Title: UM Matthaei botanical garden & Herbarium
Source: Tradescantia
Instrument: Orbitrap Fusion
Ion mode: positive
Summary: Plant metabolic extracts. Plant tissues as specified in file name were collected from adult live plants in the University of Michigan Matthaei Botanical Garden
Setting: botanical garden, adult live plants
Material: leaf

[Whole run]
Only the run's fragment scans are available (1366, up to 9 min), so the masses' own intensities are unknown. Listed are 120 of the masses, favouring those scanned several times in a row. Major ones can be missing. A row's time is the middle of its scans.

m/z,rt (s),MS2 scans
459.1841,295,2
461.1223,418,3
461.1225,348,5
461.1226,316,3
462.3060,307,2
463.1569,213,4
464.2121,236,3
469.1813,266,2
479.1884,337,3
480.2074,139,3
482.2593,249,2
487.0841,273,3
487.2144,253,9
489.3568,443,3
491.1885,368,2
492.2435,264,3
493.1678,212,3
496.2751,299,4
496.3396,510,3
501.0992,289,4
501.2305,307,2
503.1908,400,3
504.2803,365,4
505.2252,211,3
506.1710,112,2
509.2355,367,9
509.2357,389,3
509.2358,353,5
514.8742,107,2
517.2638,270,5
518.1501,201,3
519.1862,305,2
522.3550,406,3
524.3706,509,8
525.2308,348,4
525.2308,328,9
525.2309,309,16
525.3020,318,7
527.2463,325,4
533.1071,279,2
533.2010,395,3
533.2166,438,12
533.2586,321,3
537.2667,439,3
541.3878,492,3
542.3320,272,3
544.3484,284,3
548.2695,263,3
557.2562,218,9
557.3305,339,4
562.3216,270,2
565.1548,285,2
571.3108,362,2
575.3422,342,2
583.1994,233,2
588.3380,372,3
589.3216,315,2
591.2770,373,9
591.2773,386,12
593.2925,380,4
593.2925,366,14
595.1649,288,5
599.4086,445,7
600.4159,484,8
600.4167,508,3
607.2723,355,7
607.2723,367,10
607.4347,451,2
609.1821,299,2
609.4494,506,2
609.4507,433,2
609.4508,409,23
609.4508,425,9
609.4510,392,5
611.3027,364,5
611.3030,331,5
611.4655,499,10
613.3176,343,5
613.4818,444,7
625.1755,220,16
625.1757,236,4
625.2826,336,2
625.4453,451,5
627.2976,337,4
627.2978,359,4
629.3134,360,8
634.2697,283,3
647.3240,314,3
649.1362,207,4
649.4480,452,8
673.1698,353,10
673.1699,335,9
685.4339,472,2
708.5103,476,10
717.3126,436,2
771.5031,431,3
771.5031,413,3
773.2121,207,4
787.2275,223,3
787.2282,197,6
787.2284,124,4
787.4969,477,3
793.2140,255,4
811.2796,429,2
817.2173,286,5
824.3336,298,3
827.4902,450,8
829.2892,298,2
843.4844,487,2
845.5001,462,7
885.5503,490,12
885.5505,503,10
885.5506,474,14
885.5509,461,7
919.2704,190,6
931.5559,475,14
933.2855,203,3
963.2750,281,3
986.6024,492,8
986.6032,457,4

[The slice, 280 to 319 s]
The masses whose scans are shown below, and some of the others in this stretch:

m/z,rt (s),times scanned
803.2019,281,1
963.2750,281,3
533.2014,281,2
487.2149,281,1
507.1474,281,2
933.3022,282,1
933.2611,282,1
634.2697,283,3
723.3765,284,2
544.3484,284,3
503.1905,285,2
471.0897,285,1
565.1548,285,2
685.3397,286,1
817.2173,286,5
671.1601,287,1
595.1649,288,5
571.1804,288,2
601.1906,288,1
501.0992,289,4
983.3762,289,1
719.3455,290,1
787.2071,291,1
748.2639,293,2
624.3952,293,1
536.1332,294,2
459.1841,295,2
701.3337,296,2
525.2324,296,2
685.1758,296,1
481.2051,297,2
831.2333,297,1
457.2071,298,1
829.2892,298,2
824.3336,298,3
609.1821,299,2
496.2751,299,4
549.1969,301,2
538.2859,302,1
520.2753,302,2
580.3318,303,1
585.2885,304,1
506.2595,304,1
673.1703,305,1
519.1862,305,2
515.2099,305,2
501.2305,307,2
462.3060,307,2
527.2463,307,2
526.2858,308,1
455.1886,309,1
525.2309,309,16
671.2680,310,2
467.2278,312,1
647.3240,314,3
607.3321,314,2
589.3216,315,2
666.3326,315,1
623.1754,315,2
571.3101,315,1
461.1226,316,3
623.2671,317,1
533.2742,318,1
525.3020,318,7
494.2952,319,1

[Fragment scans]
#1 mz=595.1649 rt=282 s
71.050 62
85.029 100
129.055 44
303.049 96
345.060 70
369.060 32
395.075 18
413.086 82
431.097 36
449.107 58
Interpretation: Composition C27H31O15+; not identified further.

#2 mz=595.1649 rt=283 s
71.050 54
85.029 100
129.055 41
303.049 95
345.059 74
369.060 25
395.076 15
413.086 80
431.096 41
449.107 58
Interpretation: Assigned product ions: 129.055 C6H9O3+, 85.029 C4H5O2+, 71.050 C4H7O+. Composition C27H31O15+; not identified further.

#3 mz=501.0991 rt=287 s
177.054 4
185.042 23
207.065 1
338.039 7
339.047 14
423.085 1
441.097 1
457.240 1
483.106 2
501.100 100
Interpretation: Losses from the precursor: C6H10O5 to 339.047. Fragment formulas: 185.042 C6H10NaO5+, 177.054 C10H9O3+. [M+Na]+ of C22H22O12; a weak lead is Isorhamnetin-3-O-glucoside, COc1cc(-c2oc3cc(O)cc(O)c3c(=O)c2OC2OC(CO)C(O)C(O)C2O)ccc1O or something close to it. (p = 0.64) Class: Flavonoids.

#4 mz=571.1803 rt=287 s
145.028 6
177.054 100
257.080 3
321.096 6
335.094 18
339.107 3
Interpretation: Assigned product ions: 177.054 C10H9O3+, 145.028 C9H5O2+. Ion C29H31O12+, likely [M+H]+ of C29H30O12; structure open. (p = 0.98) Class: Cinnamic acids and derivatives.

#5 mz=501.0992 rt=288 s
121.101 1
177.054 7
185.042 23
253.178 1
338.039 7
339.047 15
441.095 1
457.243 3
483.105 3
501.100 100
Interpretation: Losses from the precursor: C6H10O5 to 339.047. [M+Na]+ of C22H22O12; a weak lead is Isorhamnetin-3-O-glucoside, COc1cc(-c2oc3cc(O)cc(O)c3c(=O)c2OC2OC(CO)C(O)C(O)C2O)ccc1O or something close to it. (p = 0.61) Class: Flavonoids.

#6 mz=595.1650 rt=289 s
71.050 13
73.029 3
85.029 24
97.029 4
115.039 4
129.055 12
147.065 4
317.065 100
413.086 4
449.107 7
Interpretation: Fragment formulas: 129.055 C6H9O3+, 115.039 C5H7O3+, 85.029 C4H5O2+, 71.050 C4H7O+. Composition C27H31O15+; not identified further.

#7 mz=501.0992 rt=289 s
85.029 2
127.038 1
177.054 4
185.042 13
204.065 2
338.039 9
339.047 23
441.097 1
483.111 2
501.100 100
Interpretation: Losses from the precursor: C6H10O5 to 339.047. Assigned product ions: 185.042 C6H10NaO5+, 177.054 C10H9O3+, 127.038 C6H7O3+, 85.029 C4H5O2+. Composition C22H22NaO12+; not identified further.

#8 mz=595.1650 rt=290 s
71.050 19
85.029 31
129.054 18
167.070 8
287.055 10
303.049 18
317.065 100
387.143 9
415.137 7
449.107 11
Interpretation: Assigned product ions: 129.054 C6H9O3+, 85.029 C4H5O2+, 71.050 C4H7O+. Composition C27H31O15+; not identified further.

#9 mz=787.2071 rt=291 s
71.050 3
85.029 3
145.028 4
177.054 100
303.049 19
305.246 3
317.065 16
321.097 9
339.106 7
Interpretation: Composition C37H39O19+; not identified further. (p = 0.96) Class: Flavonoids.

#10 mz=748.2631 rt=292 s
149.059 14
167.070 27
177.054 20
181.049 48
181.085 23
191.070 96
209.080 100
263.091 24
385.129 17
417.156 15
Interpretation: Formula: undetermined. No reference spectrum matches.

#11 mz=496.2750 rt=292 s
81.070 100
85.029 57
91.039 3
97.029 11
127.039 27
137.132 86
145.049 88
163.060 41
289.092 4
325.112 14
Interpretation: [M+NH4]+ of C22H38O11; a weak lead is Jasminoside N, CC(C)=CCCC(C)=CCOC1OC(COC2OC(CO)C(O)C(O)C2O)C(O)C(O)C1O or something close to it. (p = 0.51). Class: Prenol lipids.
Chance of each structure for C22H38O11 [M+NH4]+:
- Jasminoside N, CC(C)=CCCC(C)=CCOC1OC(COC2OC(CO)C(O)C(O)C2O)C(O)C(O)C1O: 0.12
- C=CC(C)(CCC=C(C)C)OC1OC(CO)C(OC2OC(CO)C(O)C(O)C2O)C(O)C1O: 0.09
- CC(C)=CCCC(C)=CCOC1OC(CO)C(OC2OC(CO)C(O)C(O)C2O)C(O)C1O: 0.06
- C=CC(C)(CCC=C(C)C)OC1OC(COC2OC(CO)C(O)C(O)C2O)C(O)C(O)C1O (in silico): 0.03
- none of these: 0.70

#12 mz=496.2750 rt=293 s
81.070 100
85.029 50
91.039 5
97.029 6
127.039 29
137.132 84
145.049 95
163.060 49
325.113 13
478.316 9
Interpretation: Fragment formulas: 145.049 C6H9O4+, 137.132 C10H17+, 81.070 C6H9+. [M+NH4]+ of C22H38O11; a weak lead is Jasminoside N, CC(C)=CCCC(C)=CCOC1OC(COC2OC(CO)C(O)C(O)C2O)C(O)C(O)C1O or something close to it. (p = 0.51). Class: Prenol lipids.
Chance of each structure for C22H38O11 [M+NH4]+:
- Jasminoside N, CC(C)=CCCC(C)=CCOC1OC(COC2OC(CO)C(O)C(O)C2O)C(O)C(O)C1O: 0.12
- C=CC(C)(CCC=C(C)C)OC1OC(CO)C(OC2OC(CO)C(O)C(O)C2O)C(O)C1O: 0.09
- CC(C)=CCCC(C)=CCOC1OC(CO)C(OC2OC(CO)C(O)C(O)C2O)C(O)C1O: 0.06
- C=CC(C)(CCC=C(C)C)OC1OC(COC2OC(CO)C(O)C(O)C2O)C(O)C(O)C1O (in silico): 0.03
- none of these: 0.70

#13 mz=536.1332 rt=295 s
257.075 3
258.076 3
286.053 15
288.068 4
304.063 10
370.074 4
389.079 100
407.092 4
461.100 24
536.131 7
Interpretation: Ion C23H26N3O10S+, likely [M+H]+ of C23H25N3O10S; structure open. (p = 0.72). Class: Carboxylic acids and derivatives.
Chance of each structure for C23H25N3O10S [M+H]+:
- NC(CCC(=O)NC(CSc1c(C(=O)c2ccccc2)cc(O)c(O)c1O)C(=O)NCC(=O)O)C(=O)O (in silico): 0.15
- none of these: 0.85

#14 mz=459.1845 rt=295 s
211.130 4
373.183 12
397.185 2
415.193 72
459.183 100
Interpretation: Ion C19H32NaO11+, likely [M+Na]+ of C19H32O11; structure open.

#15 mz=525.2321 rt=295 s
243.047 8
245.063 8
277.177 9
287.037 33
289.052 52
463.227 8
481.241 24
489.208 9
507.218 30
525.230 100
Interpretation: Ion C24H38NaO11+, likely [M+Na]+ of C24H38O11; structure open.

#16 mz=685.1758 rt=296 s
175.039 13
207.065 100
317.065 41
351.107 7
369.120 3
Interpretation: Assigned ions: 207.065 C11H11O4+, 175.039 C10H7O3+. Composition C33H33O16+; not identified further. (p = 1.00) Class: Flavonoids.

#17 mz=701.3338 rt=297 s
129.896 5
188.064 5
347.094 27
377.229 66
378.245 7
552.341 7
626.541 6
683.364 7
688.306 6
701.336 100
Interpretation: Losses from the precursor: C12H20O10 to 377.229. Candidate ion formulas, none certain: C37H48F3N4O4S+, score 0.37. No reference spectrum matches.

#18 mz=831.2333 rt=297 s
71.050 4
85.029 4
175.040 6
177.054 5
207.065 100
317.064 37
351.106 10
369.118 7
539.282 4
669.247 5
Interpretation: [M+H]+ of C39H42O20; a weak lead is COc1cc(-c2cc(=O)c3c(O)c(C4OC(CO)C(O)C(O)C4OC(=O)C=Cc4cc(OC)c(O)c(OC)c4)c(O)c(C4OC(CO)C(O)C(O)C4O)c3o2)ccc1O or something close to it. This scan alone may not settle the call. (p = 0.51)

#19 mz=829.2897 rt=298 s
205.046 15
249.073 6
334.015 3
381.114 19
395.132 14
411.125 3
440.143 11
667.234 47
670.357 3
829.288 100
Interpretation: Composition C39H50NaO18+; not identified further. This scan alone may not settle the call.

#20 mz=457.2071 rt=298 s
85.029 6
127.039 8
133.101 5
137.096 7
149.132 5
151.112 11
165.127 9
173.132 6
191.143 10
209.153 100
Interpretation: Assigned ions: 209.153 C13H21O2+, 191.143 C13H19O+, 165.127 C11H17O+, 151.112 C10H15O+, 137.096 C9H13O+, 127.039 C6H7O3+. Composition C22H33O10+; not identified further. (p = 0.97)

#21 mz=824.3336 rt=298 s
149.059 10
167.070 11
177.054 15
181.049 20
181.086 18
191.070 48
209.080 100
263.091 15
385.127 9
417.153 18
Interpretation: Assigned ions: 209.080 C11H13O4+, 191.070 C11H11O3+, 181.086 C10H13O3+, 181.049 C9H9O4+. Ion C39H54NO18+, likely [M+NH4]+ of C39H50O18; structure open. (p = 0.98). Class: Lignan glycosides.
Chance of each structure for C39H50O18 [M+NH4]+:
- COc1cc(C2OCC3C(c4cc(OC)c(OC(CO)C(O)c5cc(OC)c(OC6OC(CO)C(O)C(O)C6O)c(OC)c5)c(OC)c4)OCC23)cc(OC)c1O: 0.09
- COc1cc(C(O)C(CO)Oc2c(OC)cc(C3OCC4C(c5cc(OC)c(OC6OC(CO)C(O)C(O)C6O)c(OC)c5)OCC34)cc2OC)cc(OC)c1O: 0.07
- none of these: 0.84

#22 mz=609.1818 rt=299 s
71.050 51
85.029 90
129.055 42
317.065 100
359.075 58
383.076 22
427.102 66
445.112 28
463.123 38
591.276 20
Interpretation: Assigned ions: 383.076 C20H15O8+, 129.055 C6H9O3+, 85.029 C4H5O2+, 71.050 C4H7O+. Ion C28H33O15+, likely [M+H]+ of C28H32O15; structure open.

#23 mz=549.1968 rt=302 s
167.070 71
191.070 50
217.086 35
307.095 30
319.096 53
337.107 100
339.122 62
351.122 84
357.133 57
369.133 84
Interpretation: Fragment formulas: 369.133 C21H21O6+, 357.133 C20H21O6+, 167.070 C9H11O3+. Composition C27H33O12+; not identified further. (p = 1.00) Class: 2-arylbenzofuran flavonoids.

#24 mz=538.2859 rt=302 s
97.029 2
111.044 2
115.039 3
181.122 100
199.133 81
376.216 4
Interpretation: Ion formula probably C24H44NO12+. Another ion of the same compound would help confirm this. (p = 0.68)

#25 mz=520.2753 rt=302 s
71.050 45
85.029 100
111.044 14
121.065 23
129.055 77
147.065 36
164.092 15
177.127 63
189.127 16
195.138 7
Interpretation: Ion C24H42NO11+, likely [M+NH4]+ of C24H38O11; structure open. This scan alone may not settle the call. (p = 0.78)

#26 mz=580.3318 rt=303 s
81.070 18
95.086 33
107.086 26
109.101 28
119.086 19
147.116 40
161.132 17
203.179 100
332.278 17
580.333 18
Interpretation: Assigned product ions: 203.179 C15H23+, 147.116 C11H15+, 119.086 C9H11+, 109.101 C8H13+, 107.086 C8H11+, 95.086 C7H11+. Ion C27H50NO12+, likely [M+NH4]+ of C27H46O12; structure open. (p = 0.98) Class: Prenol lipids.

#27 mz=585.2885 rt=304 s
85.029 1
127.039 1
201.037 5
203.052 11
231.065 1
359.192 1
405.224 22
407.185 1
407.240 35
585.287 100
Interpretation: Comes out with scan 26, and the two masses fit one molecule, C27H46O12, as [M+NH4]+ there and [M+Na]+ here. So this ion is probably C27H46NaO12+.

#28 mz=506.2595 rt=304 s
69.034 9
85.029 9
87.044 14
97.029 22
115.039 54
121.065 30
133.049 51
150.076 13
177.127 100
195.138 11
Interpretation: Fragments: 177.127 C12H17O+, 133.049 C5H9O4+, 115.039 C5H7O3+. Ion C23H40NO11+, likely [M+NH4]+ of C23H36O11; structure open. (p = 0.98)

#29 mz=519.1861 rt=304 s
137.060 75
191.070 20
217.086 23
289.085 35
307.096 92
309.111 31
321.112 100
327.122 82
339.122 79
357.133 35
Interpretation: Fragments: 217.086 C13H13O3+, 191.070 C11H11O3+, 137.060 C8H9O2+. Composition C26H31O11+; not identified further.

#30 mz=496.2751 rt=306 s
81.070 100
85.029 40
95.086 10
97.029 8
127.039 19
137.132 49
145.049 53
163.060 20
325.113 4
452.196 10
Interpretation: Peaks explained: 145.049 C6H9O4+, 137.132 C10H17+, 81.070 C6H9+. [M+NH4]+ of C22H38O11; a weak lead is Jasminoside N, CC(C)=CCCC(C)=CCOC1OC(COC2OC(CO)C(O)C(O)C2O)C(O)C(O)C1O or something close to it. (p = 0.51). Class: Prenol lipids.
Chance of each structure for C22H38O11 [M+NH4]+:
- Jasminoside N, CC(C)=CCCC(C)=CCOC1OC(COC2OC(CO)C(O)C(O)C2O)C(O)C(O)C1O: 0.12
- C=CC(C)(CCC=C(C)C)OC1OC(CO)C(OC2OC(CO)C(O)C(O)C2O)C(O)C1O: 0.09
- CC(C)=CCCC(C)=CCOC1OC(CO)C(OC2OC(CO)C(O)C(O)C2O)C(O)C1O: 0.06
- C=CC(C)(CCC=C(C)C)OC1OC(COC2OC(CO)C(O)C(O)C2O)C(O)C(O)C1O (in silico): 0.03
- none of these: 0.70

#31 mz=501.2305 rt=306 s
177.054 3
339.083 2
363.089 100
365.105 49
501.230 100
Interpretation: Ion C22H38NaO11+, likely [M+Na]+ of C22H38O11; structure open.

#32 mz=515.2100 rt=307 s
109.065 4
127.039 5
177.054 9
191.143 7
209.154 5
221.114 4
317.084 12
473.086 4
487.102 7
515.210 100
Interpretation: Ion C22H36NaO12+, likely [M+Na]+ of C22H36O12; structure open. This scan alone may not settle the call. (p = 0.72)

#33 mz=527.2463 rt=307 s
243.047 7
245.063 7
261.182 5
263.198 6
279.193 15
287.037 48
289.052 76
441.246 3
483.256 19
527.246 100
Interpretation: Ion C24H40NaO11+, likely [M+Na]+ of C24H40O11; structure open.

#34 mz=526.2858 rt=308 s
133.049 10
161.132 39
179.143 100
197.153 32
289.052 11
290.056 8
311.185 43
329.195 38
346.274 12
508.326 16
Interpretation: Fragment formulas: 346.274 C22H36NO2+, 197.153 C12H21O2+, 179.143 C12H19O+, 161.132 C12H17+. Ion C23H44NO12+, likely [M+NH4]+ of C23H40O12; structure open. (p = 0.97) Class: Fatty Acyls.

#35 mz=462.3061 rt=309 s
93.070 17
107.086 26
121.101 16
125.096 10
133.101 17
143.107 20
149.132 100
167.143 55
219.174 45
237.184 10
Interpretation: Fragments: 219.174 C15H23O+, 167.143 C11H19O+, 149.132 C11H17+. Ion C23H44NO8+, likely [M+NH4]+ of C23H40O8; structure open. (p = 0.79)

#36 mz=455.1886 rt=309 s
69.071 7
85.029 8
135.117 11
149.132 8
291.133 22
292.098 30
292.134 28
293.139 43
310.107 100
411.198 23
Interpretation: Small ions: 135.117 C10H15+, 85.029 C4H5O2+. Formula: undetermined. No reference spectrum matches.

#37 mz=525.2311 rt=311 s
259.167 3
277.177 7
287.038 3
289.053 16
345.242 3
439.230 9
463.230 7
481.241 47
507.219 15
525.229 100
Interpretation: Peaks explained: 481.241 C23H38NaO9+, 439.230 C21H36NaO8+. Ion C24H38NaO11+, likely [M+Na]+ of C24H38O11; structure open. (p = 0.97)

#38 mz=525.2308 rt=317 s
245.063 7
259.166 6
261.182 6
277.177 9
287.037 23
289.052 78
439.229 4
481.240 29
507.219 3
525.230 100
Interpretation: Peaks explained: 277.177 C15H26NaO3+, 245.063 C8H14NaO7+. Ion C24H38NaO11+, likely [M+Na]+ of C24H38O11; structure open.

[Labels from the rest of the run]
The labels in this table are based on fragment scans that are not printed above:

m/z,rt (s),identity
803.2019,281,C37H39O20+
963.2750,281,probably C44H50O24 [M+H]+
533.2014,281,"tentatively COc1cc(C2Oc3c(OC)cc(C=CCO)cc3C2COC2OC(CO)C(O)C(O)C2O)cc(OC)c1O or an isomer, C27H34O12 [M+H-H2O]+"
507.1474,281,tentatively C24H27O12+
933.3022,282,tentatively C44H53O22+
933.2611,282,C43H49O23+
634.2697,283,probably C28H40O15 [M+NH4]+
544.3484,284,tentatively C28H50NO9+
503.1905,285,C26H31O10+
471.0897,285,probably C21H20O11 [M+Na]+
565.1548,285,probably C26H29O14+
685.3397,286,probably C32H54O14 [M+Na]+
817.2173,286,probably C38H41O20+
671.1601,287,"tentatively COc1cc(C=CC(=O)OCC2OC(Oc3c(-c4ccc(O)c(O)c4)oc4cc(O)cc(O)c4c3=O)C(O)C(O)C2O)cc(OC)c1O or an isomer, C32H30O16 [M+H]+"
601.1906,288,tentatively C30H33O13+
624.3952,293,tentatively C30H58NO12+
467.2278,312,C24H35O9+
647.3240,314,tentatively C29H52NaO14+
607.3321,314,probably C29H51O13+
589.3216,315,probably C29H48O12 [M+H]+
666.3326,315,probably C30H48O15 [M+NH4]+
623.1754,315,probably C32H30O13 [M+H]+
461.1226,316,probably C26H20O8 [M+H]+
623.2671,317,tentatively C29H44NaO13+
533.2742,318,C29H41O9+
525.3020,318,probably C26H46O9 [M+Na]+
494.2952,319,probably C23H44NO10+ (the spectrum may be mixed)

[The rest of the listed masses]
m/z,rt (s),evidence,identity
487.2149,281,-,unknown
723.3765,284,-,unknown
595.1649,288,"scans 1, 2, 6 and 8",probably C27H31O15+
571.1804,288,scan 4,probably C29H30O12 [M+H]+
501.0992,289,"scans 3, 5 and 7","tentatively Isorhamnetin-3-O-glucoside or an isomer, C22H22O12 [M+Na]+"
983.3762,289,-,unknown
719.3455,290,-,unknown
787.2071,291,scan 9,C37H39O19+
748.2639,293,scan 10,unknown
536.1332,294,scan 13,probably C23H25N3O10S [M+H]+
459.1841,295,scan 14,probably C19H32O11 [M+Na]+
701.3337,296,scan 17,unknown
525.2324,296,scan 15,probably C24H38O11 [M+Na]+
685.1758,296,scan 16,C33H33O16+
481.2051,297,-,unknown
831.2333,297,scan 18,"tentatively COc1cc(-c2cc(=O)c3c(O)c(C4OC(CO)C(O)C(O)C4OC(=O)C=Cc4cc(OC)c(O)c(OC)c4)c(O)c(C4OC(CO)C(O)C(O)C4O)c3o2)ccc1O or an isomer, C39H42O20 [M+H]+"
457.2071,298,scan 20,C22H33O10+
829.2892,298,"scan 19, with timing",probably [M+Na]+ of the molecule that gives 824.3336 (C39H50O18)
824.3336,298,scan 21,probably C39H50O18 [M+NH4]+
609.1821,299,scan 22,probably C28H32O15 [M+H]+
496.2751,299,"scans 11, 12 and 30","tentatively Jasminoside N or an isomer, C22H38O11 [M+NH4]+"
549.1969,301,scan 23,C27H33O12+
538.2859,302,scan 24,tentatively C24H44NO12+
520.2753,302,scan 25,probably C24H38O11 [M+NH4]+
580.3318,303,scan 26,probably C27H46O12 [M+NH4]+
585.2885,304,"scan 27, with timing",probably [M+Na]+ of the molecule that gives 580.3318 (C27H46O12)
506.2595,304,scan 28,probably C23H36O11 [M+NH4]+
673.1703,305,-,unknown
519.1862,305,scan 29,probably C26H31O11+
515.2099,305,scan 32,probably C22H36O12 [M+Na]+
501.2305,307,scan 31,probably C22H38O11 [M+Na]+
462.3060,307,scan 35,probably C23H40O8 [M+NH4]+
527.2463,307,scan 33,probably C24H40O11 [M+Na]+
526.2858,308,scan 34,probably C23H40O12 [M+NH4]+
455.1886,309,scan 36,unknown
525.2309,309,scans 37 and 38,probably C24H38O11 [M+Na]+
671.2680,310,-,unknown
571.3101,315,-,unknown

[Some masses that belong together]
- At 298 s, 2 masses probably come from one molecule, C39H50O18: 824.3336 [M+NH4]+ and 829.2892 [M+Na]+.
- At 303 s, 2 masses probably come from one molecule, C27H46O12: 580.3318 [M+NH4]+ and 585.2885 [M+Na]+.